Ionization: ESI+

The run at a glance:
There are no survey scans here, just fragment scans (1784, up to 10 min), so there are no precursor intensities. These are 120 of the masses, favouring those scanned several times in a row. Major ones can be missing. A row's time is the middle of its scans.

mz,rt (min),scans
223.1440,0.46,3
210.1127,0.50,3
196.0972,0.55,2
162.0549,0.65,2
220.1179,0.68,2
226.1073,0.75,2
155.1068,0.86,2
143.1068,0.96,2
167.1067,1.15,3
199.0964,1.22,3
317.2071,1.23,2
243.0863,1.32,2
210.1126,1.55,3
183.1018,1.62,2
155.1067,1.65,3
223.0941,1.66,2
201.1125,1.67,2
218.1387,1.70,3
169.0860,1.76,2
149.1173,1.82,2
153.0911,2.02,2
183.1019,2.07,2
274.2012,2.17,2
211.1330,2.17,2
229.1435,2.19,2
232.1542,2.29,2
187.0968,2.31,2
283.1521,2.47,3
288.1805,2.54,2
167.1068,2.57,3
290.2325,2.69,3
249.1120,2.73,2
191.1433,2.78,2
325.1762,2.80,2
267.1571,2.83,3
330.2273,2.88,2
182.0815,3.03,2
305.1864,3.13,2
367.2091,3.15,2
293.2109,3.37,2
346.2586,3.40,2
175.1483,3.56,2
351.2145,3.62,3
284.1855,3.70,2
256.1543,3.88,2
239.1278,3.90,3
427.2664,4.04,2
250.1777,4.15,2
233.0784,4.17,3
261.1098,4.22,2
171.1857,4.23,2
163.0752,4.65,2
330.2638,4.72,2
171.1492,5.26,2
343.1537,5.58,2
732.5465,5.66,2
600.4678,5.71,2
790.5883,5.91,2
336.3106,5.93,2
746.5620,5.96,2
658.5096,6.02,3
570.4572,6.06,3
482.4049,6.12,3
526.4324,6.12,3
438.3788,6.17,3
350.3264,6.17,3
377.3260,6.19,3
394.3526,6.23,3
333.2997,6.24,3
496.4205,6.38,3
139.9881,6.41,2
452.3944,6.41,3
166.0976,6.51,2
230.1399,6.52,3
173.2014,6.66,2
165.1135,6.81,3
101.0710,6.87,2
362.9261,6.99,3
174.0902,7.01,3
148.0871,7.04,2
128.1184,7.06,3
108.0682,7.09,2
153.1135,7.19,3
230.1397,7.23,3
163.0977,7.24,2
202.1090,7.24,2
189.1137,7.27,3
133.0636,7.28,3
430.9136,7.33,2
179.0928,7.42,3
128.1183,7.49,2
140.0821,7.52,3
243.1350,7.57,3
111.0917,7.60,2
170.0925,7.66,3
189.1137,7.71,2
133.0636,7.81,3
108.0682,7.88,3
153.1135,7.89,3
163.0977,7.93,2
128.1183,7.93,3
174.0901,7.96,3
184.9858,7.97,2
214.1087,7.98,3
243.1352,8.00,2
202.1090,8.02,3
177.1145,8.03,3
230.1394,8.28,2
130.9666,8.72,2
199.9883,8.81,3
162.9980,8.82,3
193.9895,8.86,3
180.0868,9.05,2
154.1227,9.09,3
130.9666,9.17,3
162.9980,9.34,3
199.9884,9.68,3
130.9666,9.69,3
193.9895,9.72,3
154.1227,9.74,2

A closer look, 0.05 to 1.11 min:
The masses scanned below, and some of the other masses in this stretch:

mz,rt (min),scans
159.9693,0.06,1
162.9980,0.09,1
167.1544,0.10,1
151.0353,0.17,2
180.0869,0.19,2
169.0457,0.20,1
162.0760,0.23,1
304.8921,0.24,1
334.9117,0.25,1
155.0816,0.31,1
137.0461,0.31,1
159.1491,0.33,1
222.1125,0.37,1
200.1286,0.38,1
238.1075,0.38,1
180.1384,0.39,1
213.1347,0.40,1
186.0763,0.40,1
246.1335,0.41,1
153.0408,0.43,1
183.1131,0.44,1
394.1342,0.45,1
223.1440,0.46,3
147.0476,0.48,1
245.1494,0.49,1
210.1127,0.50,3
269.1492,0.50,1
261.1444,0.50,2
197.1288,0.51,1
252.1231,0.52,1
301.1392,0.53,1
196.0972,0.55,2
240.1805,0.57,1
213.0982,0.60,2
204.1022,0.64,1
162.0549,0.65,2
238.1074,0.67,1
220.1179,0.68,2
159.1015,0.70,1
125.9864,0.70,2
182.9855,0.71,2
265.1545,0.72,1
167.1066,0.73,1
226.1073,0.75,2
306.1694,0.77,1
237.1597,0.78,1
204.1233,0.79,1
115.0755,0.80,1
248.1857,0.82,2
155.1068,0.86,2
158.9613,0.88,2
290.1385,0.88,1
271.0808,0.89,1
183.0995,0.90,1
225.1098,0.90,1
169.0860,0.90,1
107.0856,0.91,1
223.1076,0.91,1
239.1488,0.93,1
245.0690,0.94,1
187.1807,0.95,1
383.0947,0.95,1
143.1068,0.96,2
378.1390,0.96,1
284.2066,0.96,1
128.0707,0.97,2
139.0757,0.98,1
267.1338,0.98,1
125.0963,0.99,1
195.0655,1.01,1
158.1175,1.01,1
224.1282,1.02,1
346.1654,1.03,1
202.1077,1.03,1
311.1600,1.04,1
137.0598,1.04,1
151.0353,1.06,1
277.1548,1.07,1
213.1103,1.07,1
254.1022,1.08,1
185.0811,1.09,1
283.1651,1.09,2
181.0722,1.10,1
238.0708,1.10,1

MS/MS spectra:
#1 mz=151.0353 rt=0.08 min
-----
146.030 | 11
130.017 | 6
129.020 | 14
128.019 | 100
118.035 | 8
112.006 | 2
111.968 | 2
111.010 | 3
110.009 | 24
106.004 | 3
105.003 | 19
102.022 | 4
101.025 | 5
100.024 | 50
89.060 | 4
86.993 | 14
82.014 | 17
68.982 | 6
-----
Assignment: Probably not a sample metabolite as such: magnesium adduct ion, MgC5H7N2O2+. Estimated probability 0.79.

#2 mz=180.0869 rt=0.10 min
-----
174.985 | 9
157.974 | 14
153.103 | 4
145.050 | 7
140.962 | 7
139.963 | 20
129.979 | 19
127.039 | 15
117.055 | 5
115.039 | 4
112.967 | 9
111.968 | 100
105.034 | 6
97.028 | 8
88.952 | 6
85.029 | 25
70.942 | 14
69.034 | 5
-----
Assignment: Tentative composition C6H14NO5+. Some main peaks are unassigned, so the spectrum may be mixed.

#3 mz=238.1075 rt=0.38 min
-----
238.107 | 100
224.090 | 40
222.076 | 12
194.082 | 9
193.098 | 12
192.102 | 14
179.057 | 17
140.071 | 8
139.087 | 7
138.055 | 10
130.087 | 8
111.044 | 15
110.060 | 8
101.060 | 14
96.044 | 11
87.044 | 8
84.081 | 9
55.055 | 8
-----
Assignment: Likely formula C12H15NO4 ([M+H]+, ion C12H16NO4+). Estimated probability 0.81.
Peak formulas, by exact mass: 55.055: C4H7+ loss of C8H9NO4; 84.081: C5H10N+ loss of C7H6O4; 87.044: C4H7O2+ loss of C8H9NO2; 96.044: C5H6NO+ loss of C7H10O3; 101.060: C5H9O2+ loss of C7H7NO2; 110.060: C6H8NO+ loss of C6H8O3; 111.044: C6H7O2+ loss of C6H9NO2; 130.087: C6H12NO2+ loss of C6H4O2; 138.055: C7H8NO2+ loss of C5H8O2; 140.071: C7H10NO2+ loss of C5H6O2; 192.102: C11H14NO2+ loss of CH2O2; 194.082: C10H12NO3+ loss of C2H4O; 222.076: C11H12NO4+ loss of CH4; 238.107: precursor

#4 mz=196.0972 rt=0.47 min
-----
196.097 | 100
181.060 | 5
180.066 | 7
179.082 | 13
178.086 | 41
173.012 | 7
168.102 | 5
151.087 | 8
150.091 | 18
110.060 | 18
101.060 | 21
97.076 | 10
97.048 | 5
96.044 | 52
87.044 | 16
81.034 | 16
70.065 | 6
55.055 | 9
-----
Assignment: Likely formula C10H13NO3 ([M+H]+, ion C10H14NO3+). Estimated probability 0.73.
Peak formulas, by exact mass: 55.055: C4H7+ loss of C6H7NO3; 70.065: C4H8N+ loss of C6H6O3; 81.034: C5H5O+ loss of C5H9NO2; 87.044: C4H7O2+ loss of C6H7NO; 96.044: C5H6NO+ loss of C5H8O2; 101.060: C5H9O2+ loss of C5H5NO; 110.060: C6H8NO+ loss of C4H6O2; 150.091: C9H12NO+ loss of CH2O2; 168.102: C9H14NO2+ loss of CO; 178.086: C10H12NO2+ loss of H2O; 180.066: C9H10NO3+ loss of CH4; 196.097: precursor

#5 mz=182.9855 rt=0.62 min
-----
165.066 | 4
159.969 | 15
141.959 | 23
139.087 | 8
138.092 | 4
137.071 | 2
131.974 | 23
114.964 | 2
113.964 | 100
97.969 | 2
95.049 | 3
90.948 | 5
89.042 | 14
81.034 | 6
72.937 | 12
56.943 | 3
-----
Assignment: Likely inorganic or metal-containing ion. Estimated probability 0.80.

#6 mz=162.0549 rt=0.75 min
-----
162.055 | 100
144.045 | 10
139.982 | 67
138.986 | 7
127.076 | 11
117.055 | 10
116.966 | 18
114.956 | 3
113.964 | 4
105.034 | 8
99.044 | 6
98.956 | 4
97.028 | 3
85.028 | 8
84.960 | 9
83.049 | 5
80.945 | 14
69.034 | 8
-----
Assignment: Tentative composition C9H8NO2+. Some main peaks are unassigned, so the spectrum may be mixed.

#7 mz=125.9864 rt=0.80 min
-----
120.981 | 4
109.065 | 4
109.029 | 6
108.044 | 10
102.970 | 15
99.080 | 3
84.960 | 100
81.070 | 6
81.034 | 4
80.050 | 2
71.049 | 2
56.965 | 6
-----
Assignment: Probably not a sample metabolite as such: calcium adduct ion, CaC3H4NO2+. Estimated probability 0.65.

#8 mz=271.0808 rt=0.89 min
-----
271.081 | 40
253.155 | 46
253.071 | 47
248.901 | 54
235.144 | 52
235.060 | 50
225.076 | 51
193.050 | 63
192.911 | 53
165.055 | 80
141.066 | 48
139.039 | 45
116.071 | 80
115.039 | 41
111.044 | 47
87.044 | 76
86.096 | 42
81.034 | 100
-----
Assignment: Precursor loses H2O to 253.071, 2 H2O to 235.060, CH2O2 to 225.076, C5H8O4 to 139.039. Small ions: 141.066 C6H9N2O2+, 139.039 C7H7O3+, 116.071 C5H10NO2+, 115.039 C5H7O3+, 111.044 C6H7O2+, 87.044 C4H7O2+, 81.034 C5H5O+.

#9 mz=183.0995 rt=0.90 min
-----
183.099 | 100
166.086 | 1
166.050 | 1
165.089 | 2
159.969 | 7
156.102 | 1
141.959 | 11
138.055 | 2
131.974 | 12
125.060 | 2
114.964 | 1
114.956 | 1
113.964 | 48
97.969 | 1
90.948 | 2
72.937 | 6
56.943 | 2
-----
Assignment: Likely inorganic or metal-containing ion. Estimated probability 0.80.

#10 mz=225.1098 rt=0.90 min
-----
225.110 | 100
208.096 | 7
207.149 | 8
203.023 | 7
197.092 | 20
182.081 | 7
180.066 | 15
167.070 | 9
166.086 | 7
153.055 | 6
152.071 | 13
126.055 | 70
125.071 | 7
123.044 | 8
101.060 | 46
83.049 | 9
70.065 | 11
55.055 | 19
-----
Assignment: Small ions: 153.055 C8H9O3+, 152.071 C8H10NO2+, 101.060 C5H9O2+, 83.049 C5H7O+, 70.065 C4H8N+, 55.055 C4H7+. Possible markers: 70.065 (proline immonium).

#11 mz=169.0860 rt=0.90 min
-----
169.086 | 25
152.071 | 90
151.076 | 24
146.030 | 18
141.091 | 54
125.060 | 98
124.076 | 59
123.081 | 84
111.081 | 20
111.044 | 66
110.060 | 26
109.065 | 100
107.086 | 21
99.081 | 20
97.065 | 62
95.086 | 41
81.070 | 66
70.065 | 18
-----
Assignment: Precursor loses CO to 141.091, CH2O2 to 123.081, C2H4O2 to 109.065, C2H2O3 to 95.086. Small ions: 151.076 C9H11O2+, 141.091 C8H13O2+, 125.060 C7H9O2+, 124.076 C7H10NO+, 123.081 C8H11O+, 111.081 C7H11O+, 111.044 C6H7O2+, 110.060 C6H8NO+, 109.065 C7H9O+, 107.086 C8H11+, 99.081 C6H11O+, 97.065 C6H9O+, 95.086 C7H11+, 81.070 C6H9+.

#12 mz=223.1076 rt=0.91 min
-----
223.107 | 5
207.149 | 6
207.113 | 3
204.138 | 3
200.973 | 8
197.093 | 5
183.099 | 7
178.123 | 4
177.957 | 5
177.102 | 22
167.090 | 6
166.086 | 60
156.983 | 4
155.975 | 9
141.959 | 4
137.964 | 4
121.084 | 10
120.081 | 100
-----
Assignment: [M+H]+ of C11H14N2O3; probably Glycyl-phenylalanine, NCC(=O)NC(Cc1ccccc1)C(=O)O or a near isomer. Estimated probability 0.86. Class: Carboxylic acids and derivatives.
Peak formulas, by exact mass: 120.081: C8H10N+ loss of C3H5NO3; 166.086: C9H12NO2+ loss of C2H3NO; 177.102: C10H13N2O+ loss of CH2O2; 197.093: C9H13N2O3+ loss of C2H2; 223.107: precursor

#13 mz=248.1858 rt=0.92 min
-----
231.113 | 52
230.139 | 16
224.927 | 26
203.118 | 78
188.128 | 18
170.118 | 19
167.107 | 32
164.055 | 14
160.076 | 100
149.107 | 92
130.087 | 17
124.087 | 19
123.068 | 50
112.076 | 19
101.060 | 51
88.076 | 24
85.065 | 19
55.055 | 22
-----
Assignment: Tentative composition C12H26NO4+. This scan alone may not settle the call.

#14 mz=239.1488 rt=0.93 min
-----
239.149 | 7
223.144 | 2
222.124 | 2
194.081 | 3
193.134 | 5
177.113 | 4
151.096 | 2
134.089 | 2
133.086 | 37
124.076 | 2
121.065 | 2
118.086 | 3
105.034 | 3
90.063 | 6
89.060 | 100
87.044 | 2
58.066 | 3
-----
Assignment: [M+H]+ of C10H22O6, probably pentaethylene glycol, OCCOCCOCCOCCOCCO. Estimated probability 0.81.
Peak formulas, by exact mass: 89.060: C4H9O2+ loss of C6H14O4; 133.086: C6H13O3+ loss of C4H10O3; 239.149: precursor
Structure candidates for C10H22O6 [M+H]+, most likely first: pentaethylene glycol, OCCOCCOCCOCCOCCO (0.81); none of these (0.19)

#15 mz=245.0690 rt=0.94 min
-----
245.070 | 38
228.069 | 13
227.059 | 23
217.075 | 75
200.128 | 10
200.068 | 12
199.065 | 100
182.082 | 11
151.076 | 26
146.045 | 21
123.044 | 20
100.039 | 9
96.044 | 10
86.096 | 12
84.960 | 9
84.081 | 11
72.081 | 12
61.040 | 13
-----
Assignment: Likely metal adduct ion. This scan alone may not settle the call. Estimated probability 0.83.

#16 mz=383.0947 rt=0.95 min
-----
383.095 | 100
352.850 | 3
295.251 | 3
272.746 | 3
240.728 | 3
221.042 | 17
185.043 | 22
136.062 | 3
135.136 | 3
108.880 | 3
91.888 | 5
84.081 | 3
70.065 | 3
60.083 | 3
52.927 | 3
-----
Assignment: Precursor loses C6H10O5 to 221.042. Small ions: 136.062 C5H6N5+, 84.081 C5H10N+, 70.065 C4H8N+. Possible markers: 136.062 (protonated adenine), 70.065 (proline immonium).

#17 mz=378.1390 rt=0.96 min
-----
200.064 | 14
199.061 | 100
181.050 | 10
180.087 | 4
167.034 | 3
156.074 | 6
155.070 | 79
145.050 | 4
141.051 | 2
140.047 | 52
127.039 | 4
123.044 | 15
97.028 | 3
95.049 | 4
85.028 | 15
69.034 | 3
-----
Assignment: [M+NH4]+ of C15H20O10: Glucosyringic acid, COc1cc(C(=O)O)cc(OC)c1OC1OC(CO)C(O)C(O)C1O, or an isomer much like it. Estimated probability 0.94.
Peak formulas, by exact mass: 85.028: C4H5O2+; 95.049: C6H7O+; 123.044: C7H7O2+; 140.047: C7H8O3+•; 155.070: C8H11O3+; 180.087: C6H14NO5+ loss of C9H10O5; 181.050: C9H9O4+ loss of C6H15NO6; 199.061: C9H11O5+ loss of C6H13NO5
Structure candidates for C15H20O10 [M+NH4]+, most likely first: Glucosyringic acid, COc1cc(C(=O)O)cc(OC)c1OC1OC(CO)C(O)C(O)C1O (0.40); Benzoic acid + 1O, 2MeO, O-Hex, COc1cc(C(=O)OC2OC(CO)C(O)C(O)C2O)cc(OC)c1O (0.12); none of these (0.48)

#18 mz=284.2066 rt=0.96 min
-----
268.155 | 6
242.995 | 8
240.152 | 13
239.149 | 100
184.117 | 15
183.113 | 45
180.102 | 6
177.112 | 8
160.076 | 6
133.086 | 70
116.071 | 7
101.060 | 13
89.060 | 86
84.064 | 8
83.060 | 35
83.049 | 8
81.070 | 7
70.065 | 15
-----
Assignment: Likely formula C12H26O6 ([M+NH4]+, ion C12H30NO6+). This scan alone may not settle the call. Estimated probability 0.86.
Peak formulas, by exact mass: 81.070: C6H9+; 83.049: C5H7O+; 89.060: C4H9O2+; 101.060: C5H9O2+; 133.086: C6H13O3+; 239.149: C10H23O6+ loss of C2H7N
Structure candidates for C12H26O6 [M+NH4]+, most likely first: 3,6,9,12,15-Pentaoxaheptadecan-1-ol, CCOCCOCCOCCOCCOCCO (0.49); none of these (0.51)

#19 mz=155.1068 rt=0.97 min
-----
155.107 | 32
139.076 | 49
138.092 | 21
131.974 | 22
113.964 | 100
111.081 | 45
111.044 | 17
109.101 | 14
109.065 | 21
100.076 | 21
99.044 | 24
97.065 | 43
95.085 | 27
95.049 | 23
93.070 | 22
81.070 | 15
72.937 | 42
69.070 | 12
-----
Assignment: Likely formula C9H14O2 ([M+H]+, ion C9H15O2+). Estimated probability 0.94.
Peak formulas, by exact mass: 69.070: C5H9+ loss of C4H6O2; 81.070: C6H9+ loss of C3H6O2; 93.070: C7H9+ loss of C2H6O2; 95.049: C6H7O+ loss of C3H8O; 95.085: C7H11+ loss of C2H4O2; 97.065: C6H9O+ loss of C3H6O; 99.044: C5H7O2+ loss of C4H8; 109.065: C7H9O+ loss of C2H6O; 109.101: C8H13+ loss of CH2O2; 111.044: C6H7O2+ loss of C3H8; 111.081: C7H11O+ loss of C2H4O; 139.076: C8H11O2+ loss of CH4; 155.107: precursor
Structure candidates for C9H14O2 [M+H]+, most likely first: 4-methyloct-3-ene-2,7-dione, CC(=O)C=C(C)CCC(C)=O (0.06); 3-methyloct-3-ene-2,7-dione, CC(=O)CCC=C(C)C(C)=O (0.06); none of these (0.88)

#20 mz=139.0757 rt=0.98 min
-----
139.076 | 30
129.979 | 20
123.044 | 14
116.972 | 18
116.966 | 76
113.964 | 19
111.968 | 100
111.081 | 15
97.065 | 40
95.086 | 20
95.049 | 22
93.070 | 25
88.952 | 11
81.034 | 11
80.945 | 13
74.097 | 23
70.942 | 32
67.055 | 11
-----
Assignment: Tentative composition C8H11O2+. Another ion of the same compound would help confirm this. Some main peaks are unassigned, so the spectrum may be mixed.

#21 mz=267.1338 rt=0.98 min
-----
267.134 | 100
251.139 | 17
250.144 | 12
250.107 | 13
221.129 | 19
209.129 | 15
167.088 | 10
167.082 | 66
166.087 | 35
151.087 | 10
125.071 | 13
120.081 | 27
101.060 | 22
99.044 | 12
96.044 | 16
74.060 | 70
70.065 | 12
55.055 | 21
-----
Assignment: [M+H]+ of C13H18N2O4; a weak lead is H-Thr-Phe-OH, CC(O)C(N)C(=O)NC(Cc1ccccc1)C(=O)O or something close to it. Estimated probability 0.62.
Peak formulas, by exact mass: 55.055: C4H7+; 70.065: C4H8N+ loss of C9H11NO4; 74.060: C3H8NO+ loss of C10H11NO3; 96.044: C5H6NO+ loss of C8H13NO3; 99.044: C5H7O2+ loss of C8H12N2O2; 101.060: C5H9O2+ loss of C8H10N2O2; 120.081: C8H10N+ loss of C5H9NO4; 125.071: C6H9N2O+ loss of C7H10O3; 151.087: C8H11N2O+ loss of C5H8O3; 166.087: C9H12NO2+ loss of C4H7NO2; 167.082: C8H11N2O2+ loss of C5H8O2; 209.129: C11H17N2O2+ loss of C2H2O2; 221.129: C12H17N2O2+ loss of CH2O2; 250.107: C13H16NO4+ loss of NH3; 267.134: precursor

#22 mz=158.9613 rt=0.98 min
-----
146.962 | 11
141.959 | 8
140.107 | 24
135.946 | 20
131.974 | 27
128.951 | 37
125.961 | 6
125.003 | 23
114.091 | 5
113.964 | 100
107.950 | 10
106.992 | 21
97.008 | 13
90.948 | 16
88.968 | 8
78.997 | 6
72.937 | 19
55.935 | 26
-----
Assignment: Likely salt cluster ion. Estimated probability 0.80.

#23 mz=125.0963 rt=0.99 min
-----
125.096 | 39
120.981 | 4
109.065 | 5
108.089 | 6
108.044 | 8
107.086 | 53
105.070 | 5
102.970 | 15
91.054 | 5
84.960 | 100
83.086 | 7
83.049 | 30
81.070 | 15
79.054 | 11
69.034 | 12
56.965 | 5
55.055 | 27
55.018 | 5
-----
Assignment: Tentative composition C8H13O+. May be an in-source fragment. Estimated probability 0.89.
Peak formulas, by exact mass: 55.018: C3H3O+ loss of C5H10; 55.055: C4H7+ loss of C4H6O; 69.034: C4H5O+ loss of C4H8; 79.054: C6H7+ loss of C2H6O; 81.070: C6H9+ loss of C2H4O; 83.049: C5H7O+ loss of C3H6; 83.086: C6H11+ loss of C2H2O; 91.054: C7H7+; 107.086: C8H11+ loss of H2O; 109.065: C7H9O+ loss of CH4; 125.096: precursor

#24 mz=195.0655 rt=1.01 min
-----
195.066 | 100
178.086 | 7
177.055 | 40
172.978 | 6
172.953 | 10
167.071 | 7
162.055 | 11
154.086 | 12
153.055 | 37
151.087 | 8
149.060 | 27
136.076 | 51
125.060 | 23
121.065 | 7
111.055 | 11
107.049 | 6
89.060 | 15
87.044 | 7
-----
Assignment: Likely formula C10H10O4 ([M+H]+, ion C10H11O4+). Estimated probability 0.81.
Peak formulas, by exact mass: 87.044: C4H7O2+ loss of C6H4O2; 107.049: C7H7O+ loss of C3H4O3; 121.065: C8H9O+ loss of C2H2O3; 125.060: C7H9O2+ loss of C3H2O2; 149.060: C9H9O2+ loss of CH2O2; 153.055: C8H9O3+ loss of C2H2O; 167.071: C9H11O3+ loss of CO; 177.055: C10H9O3+ loss of H2O; 195.066: precursor

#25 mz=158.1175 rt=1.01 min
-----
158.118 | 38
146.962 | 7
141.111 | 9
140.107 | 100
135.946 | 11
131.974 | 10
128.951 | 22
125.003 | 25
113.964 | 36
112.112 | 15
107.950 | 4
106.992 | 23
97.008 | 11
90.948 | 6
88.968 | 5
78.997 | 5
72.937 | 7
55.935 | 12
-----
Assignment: The ion is C8H16NO2+.

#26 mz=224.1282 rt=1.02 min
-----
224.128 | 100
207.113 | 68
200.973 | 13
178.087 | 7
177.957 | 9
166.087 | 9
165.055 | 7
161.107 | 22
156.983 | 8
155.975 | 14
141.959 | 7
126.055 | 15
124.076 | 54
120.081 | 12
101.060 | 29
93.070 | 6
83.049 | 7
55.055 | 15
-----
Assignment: The ion is C12H18NO3+. Estimated probability 0.99.
Peak formulas, by exact mass: 55.055: C4H7+ loss of C8H11NO3; 83.049: C5H7O+ loss of C7H11NO2; 93.070: C7H9+ loss of C5H9NO3; 101.060: C5H9O2+ loss of C7H9NO; 120.081: C8H10N+ loss of C4H8O3; 124.076: C7H10NO+ loss of C5H8O2; 126.055: C6H8NO2+ loss of C6H10O; 165.055: C9H9O3+ loss of C3H9N; 166.087: C9H12NO2+ loss of C3H6O; 178.087: C10H12NO2+ loss of C2H6O; 224.128: precursor

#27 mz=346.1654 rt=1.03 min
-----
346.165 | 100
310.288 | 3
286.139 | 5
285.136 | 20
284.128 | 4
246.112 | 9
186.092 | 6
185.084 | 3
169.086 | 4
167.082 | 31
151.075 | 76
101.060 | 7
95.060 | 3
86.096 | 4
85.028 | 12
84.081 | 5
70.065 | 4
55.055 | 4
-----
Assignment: Tentative composition C19H24NO5+. Estimated probability 0.61.
Peak formulas, by exact mass: 55.055: C4H7+; 70.065: C4H8N+; 84.081: C5H10N+; 85.028: C4H5O2+; 86.096: C5H12N+; 101.060: C5H9O2+; 151.075: C9H11O2+ loss of C10H13NO3; 186.092: C12H12NO+ loss of C7H12O4; 246.112: C14H16NO3+ loss of C5H8O2; 284.128: C17H18NO3+ loss of C2H6O2; 285.136: C17H19NO3+•; 346.165: precursor

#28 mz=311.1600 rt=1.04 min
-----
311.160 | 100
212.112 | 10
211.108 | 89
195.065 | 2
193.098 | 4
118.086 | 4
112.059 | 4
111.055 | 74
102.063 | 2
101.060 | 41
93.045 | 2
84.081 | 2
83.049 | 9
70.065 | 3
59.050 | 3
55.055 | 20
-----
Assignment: Tentative composition C15H23N2O5+. This scan alone may not settle the call. Estimated probability 0.72.
Peak formulas, by exact mass: 55.055: C4H7+; 83.049: C5H7O+; 101.060: C5H9O2+; 111.055: C5H7N2O+; 118.086: C5H12NO2+ loss of C10H11NO3; 211.108: C10H15N2O3+ loss of C5H8O2; 311.160: precursor

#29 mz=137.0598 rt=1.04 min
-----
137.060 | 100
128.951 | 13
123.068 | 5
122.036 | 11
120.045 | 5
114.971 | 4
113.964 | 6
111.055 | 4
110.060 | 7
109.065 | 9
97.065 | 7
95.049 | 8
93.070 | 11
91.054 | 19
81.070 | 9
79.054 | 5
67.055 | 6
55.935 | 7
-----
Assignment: Precursor loses CO to 109.065, C2H2O to 95.049, CO2 to 93.070, CH2O2 to 91.054. Small ions: 109.065 C7H9O+, 97.065 C6H9O+, 95.049 C6H7O+, 93.070 C7H9+, 91.054 C7H7+, 81.070 C6H9+, 79.054 C6H7+, 67.055 C5H7+. Possible markers: 91.054 (benzyl or tropylium).

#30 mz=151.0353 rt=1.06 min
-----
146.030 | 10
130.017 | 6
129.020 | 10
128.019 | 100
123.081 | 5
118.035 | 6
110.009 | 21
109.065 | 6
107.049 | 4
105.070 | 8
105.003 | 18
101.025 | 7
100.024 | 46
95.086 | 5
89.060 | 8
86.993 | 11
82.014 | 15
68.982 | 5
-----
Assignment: Probably not a sample metabolite as such: magnesium adduct ion, MgC5H7N2O2+. Estimated probability 0.79.

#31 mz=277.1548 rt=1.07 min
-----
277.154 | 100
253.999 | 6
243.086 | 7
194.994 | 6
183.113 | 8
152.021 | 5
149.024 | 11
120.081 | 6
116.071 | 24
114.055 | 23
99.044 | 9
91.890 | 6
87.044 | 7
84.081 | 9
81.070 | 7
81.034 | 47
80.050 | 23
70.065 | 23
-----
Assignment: [M]+ of C15H21N2O3; best candidate, uncertain: O=C(O)C1CCCN1C(=O)CCCC[n+]1ccccc1. Estimated probability 0.64. Class: Carboxylic acids and derivatives. This scan alone may not settle the call.
Peak formulas, by exact mass: 70.065: C4H8N+; 80.050: C5H6N+ loss of C10H15NO3; 81.034: C5H5O+ loss of C10H16N2O2; 81.070: C6H9+ loss of C9H12N2O3; 84.081: C5H10N+ loss of C10H11NO3; 87.044: C4H7O2+ loss of C11H14N2O; 99.044: C5H7O2+ loss of C10H14N2O; 114.055: C5H8NO2+ loss of C10H13NO; 116.071: C5H10NO2+ loss of C10H11NO; 120.081: C8H10N+ loss of C7H11NO3; 149.024: C8H5O3+ loss of C7H16N2; 152.021: C6H4N2O3+•; 183.113: C9H15N2O2+ loss of C6H6O; 277.154: precursor
Structure candidates for C15H21N2O3 [M]+, most likely first: O=C(O)C1CCCN1C(=O)CCCC[n+]1ccccc1 (0.64); none of these (0.36)

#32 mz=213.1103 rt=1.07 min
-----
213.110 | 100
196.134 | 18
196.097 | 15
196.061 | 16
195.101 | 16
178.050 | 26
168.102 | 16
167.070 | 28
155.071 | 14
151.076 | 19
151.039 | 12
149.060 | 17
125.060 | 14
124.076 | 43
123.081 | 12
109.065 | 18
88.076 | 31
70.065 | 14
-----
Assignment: Small ions: 168.102 C9H14NO2+, 155.071 C8H11O3+, 125.060 C7H9O2+, 88.076 C4H10NO+, 70.065 C4H8N+. Possible markers: 70.065 (proline immonium).

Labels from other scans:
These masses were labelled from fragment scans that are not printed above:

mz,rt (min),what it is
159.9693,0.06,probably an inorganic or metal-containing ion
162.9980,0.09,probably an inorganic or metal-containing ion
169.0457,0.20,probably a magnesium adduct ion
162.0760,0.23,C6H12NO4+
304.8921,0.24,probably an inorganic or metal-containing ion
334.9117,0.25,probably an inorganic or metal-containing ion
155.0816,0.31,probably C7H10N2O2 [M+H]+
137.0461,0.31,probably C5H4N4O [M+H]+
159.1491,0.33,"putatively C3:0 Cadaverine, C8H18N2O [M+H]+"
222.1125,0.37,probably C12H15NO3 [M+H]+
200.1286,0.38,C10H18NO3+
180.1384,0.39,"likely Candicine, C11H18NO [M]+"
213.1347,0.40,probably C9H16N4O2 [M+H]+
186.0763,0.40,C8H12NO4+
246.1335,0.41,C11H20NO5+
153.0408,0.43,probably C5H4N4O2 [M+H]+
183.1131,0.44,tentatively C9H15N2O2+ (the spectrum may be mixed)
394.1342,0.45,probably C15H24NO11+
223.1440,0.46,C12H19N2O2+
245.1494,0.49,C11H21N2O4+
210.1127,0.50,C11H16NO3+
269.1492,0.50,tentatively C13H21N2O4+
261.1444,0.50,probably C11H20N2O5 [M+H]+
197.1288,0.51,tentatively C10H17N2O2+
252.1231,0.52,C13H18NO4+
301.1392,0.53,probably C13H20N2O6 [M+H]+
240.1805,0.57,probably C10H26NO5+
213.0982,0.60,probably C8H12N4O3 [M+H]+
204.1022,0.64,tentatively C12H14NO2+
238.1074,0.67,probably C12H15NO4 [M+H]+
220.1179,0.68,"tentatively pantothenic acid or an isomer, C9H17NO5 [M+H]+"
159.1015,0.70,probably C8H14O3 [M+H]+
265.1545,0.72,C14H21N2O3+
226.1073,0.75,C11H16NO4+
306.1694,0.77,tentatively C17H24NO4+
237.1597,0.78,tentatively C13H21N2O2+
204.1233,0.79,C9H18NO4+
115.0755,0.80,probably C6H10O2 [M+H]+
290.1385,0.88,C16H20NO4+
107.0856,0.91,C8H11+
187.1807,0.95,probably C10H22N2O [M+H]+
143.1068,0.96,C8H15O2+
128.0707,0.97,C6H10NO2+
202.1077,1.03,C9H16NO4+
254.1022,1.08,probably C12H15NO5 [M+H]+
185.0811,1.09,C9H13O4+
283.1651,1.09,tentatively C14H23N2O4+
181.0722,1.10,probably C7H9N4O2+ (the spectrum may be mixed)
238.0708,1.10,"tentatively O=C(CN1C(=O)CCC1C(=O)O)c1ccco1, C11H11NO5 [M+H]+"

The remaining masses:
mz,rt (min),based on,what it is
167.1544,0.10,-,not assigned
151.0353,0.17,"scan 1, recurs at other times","probably a magnesium adduct ion (perhaps background, or a peak's tail)"
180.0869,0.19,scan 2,tentatively C6H14NO5+ (the spectrum may be mixed)
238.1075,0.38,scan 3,probably C12H15NO4 [M+H]+
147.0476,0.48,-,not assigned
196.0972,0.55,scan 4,probably C10H13NO3 [M+H]+
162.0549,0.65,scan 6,tentatively C9H8NO2+ (the spectrum may be mixed)
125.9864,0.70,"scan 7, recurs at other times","probably a calcium adduct ion (perhaps background, or a peak's tail)"
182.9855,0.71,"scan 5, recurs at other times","probably an inorganic or metal-containing ion (perhaps background, or a peak's tail)"
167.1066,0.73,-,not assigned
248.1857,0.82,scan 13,tentatively C12H26NO4+
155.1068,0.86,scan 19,probably C9H14O2 [M+H]+
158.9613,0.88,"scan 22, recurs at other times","probably a salt cluster ion (perhaps background, or a peak's tail)"
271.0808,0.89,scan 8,not assigned
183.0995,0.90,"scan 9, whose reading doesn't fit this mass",not assigned
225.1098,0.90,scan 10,not assigned
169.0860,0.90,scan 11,not assigned
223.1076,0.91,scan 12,"likely Glycyl-phenylalanine or an isomer, C11H14N2O3 [M+H]+"
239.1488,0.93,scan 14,"likely pentaethylene glycol, C10H22O6 [M+H]+, usually a lab contaminant"
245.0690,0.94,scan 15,probably a metal adduct ion
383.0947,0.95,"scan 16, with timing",probably [M+Na]+ of the molecule that gives 378.1390 (Glucosyringic acid or an isomer)
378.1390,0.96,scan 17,"Glucosyringic acid or an isomer, C15H20O10 [M+NH4]+"
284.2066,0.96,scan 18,probably C12H26O6 [M+NH4]+
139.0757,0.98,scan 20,tentatively C8H11O2+ (the spectrum may be mixed)
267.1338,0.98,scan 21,"tentatively H-Thr-Phe-OH or an isomer, C13H18N2O4 [M+H]+"
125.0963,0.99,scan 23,tentatively C8H13O+
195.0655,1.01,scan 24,probably C10H10O4 [M+H]+
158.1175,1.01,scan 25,probably C8H16NO2+
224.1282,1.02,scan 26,C12H18NO3+
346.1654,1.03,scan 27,tentatively C19H24NO5+
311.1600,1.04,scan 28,tentatively C15H23N2O5+
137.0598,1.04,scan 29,not assigned
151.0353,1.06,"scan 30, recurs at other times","probably a magnesium adduct ion (perhaps background, or a peak's tail)"
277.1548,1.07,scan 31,"tentatively O=C(O)C1CCCN1C(=O)CCCC[n+]1ccccc1, C15H21N2O3 [M]+"
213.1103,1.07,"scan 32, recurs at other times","not assigned (perhaps background, or a peak's tail)"

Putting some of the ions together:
- At 0.96 min, 2 masses probably come from one molecule, Glucosyringic acid or an isomer (C15H20O10): 378.1390 [M+NH4]+ and 383.0947 [M+Na]+.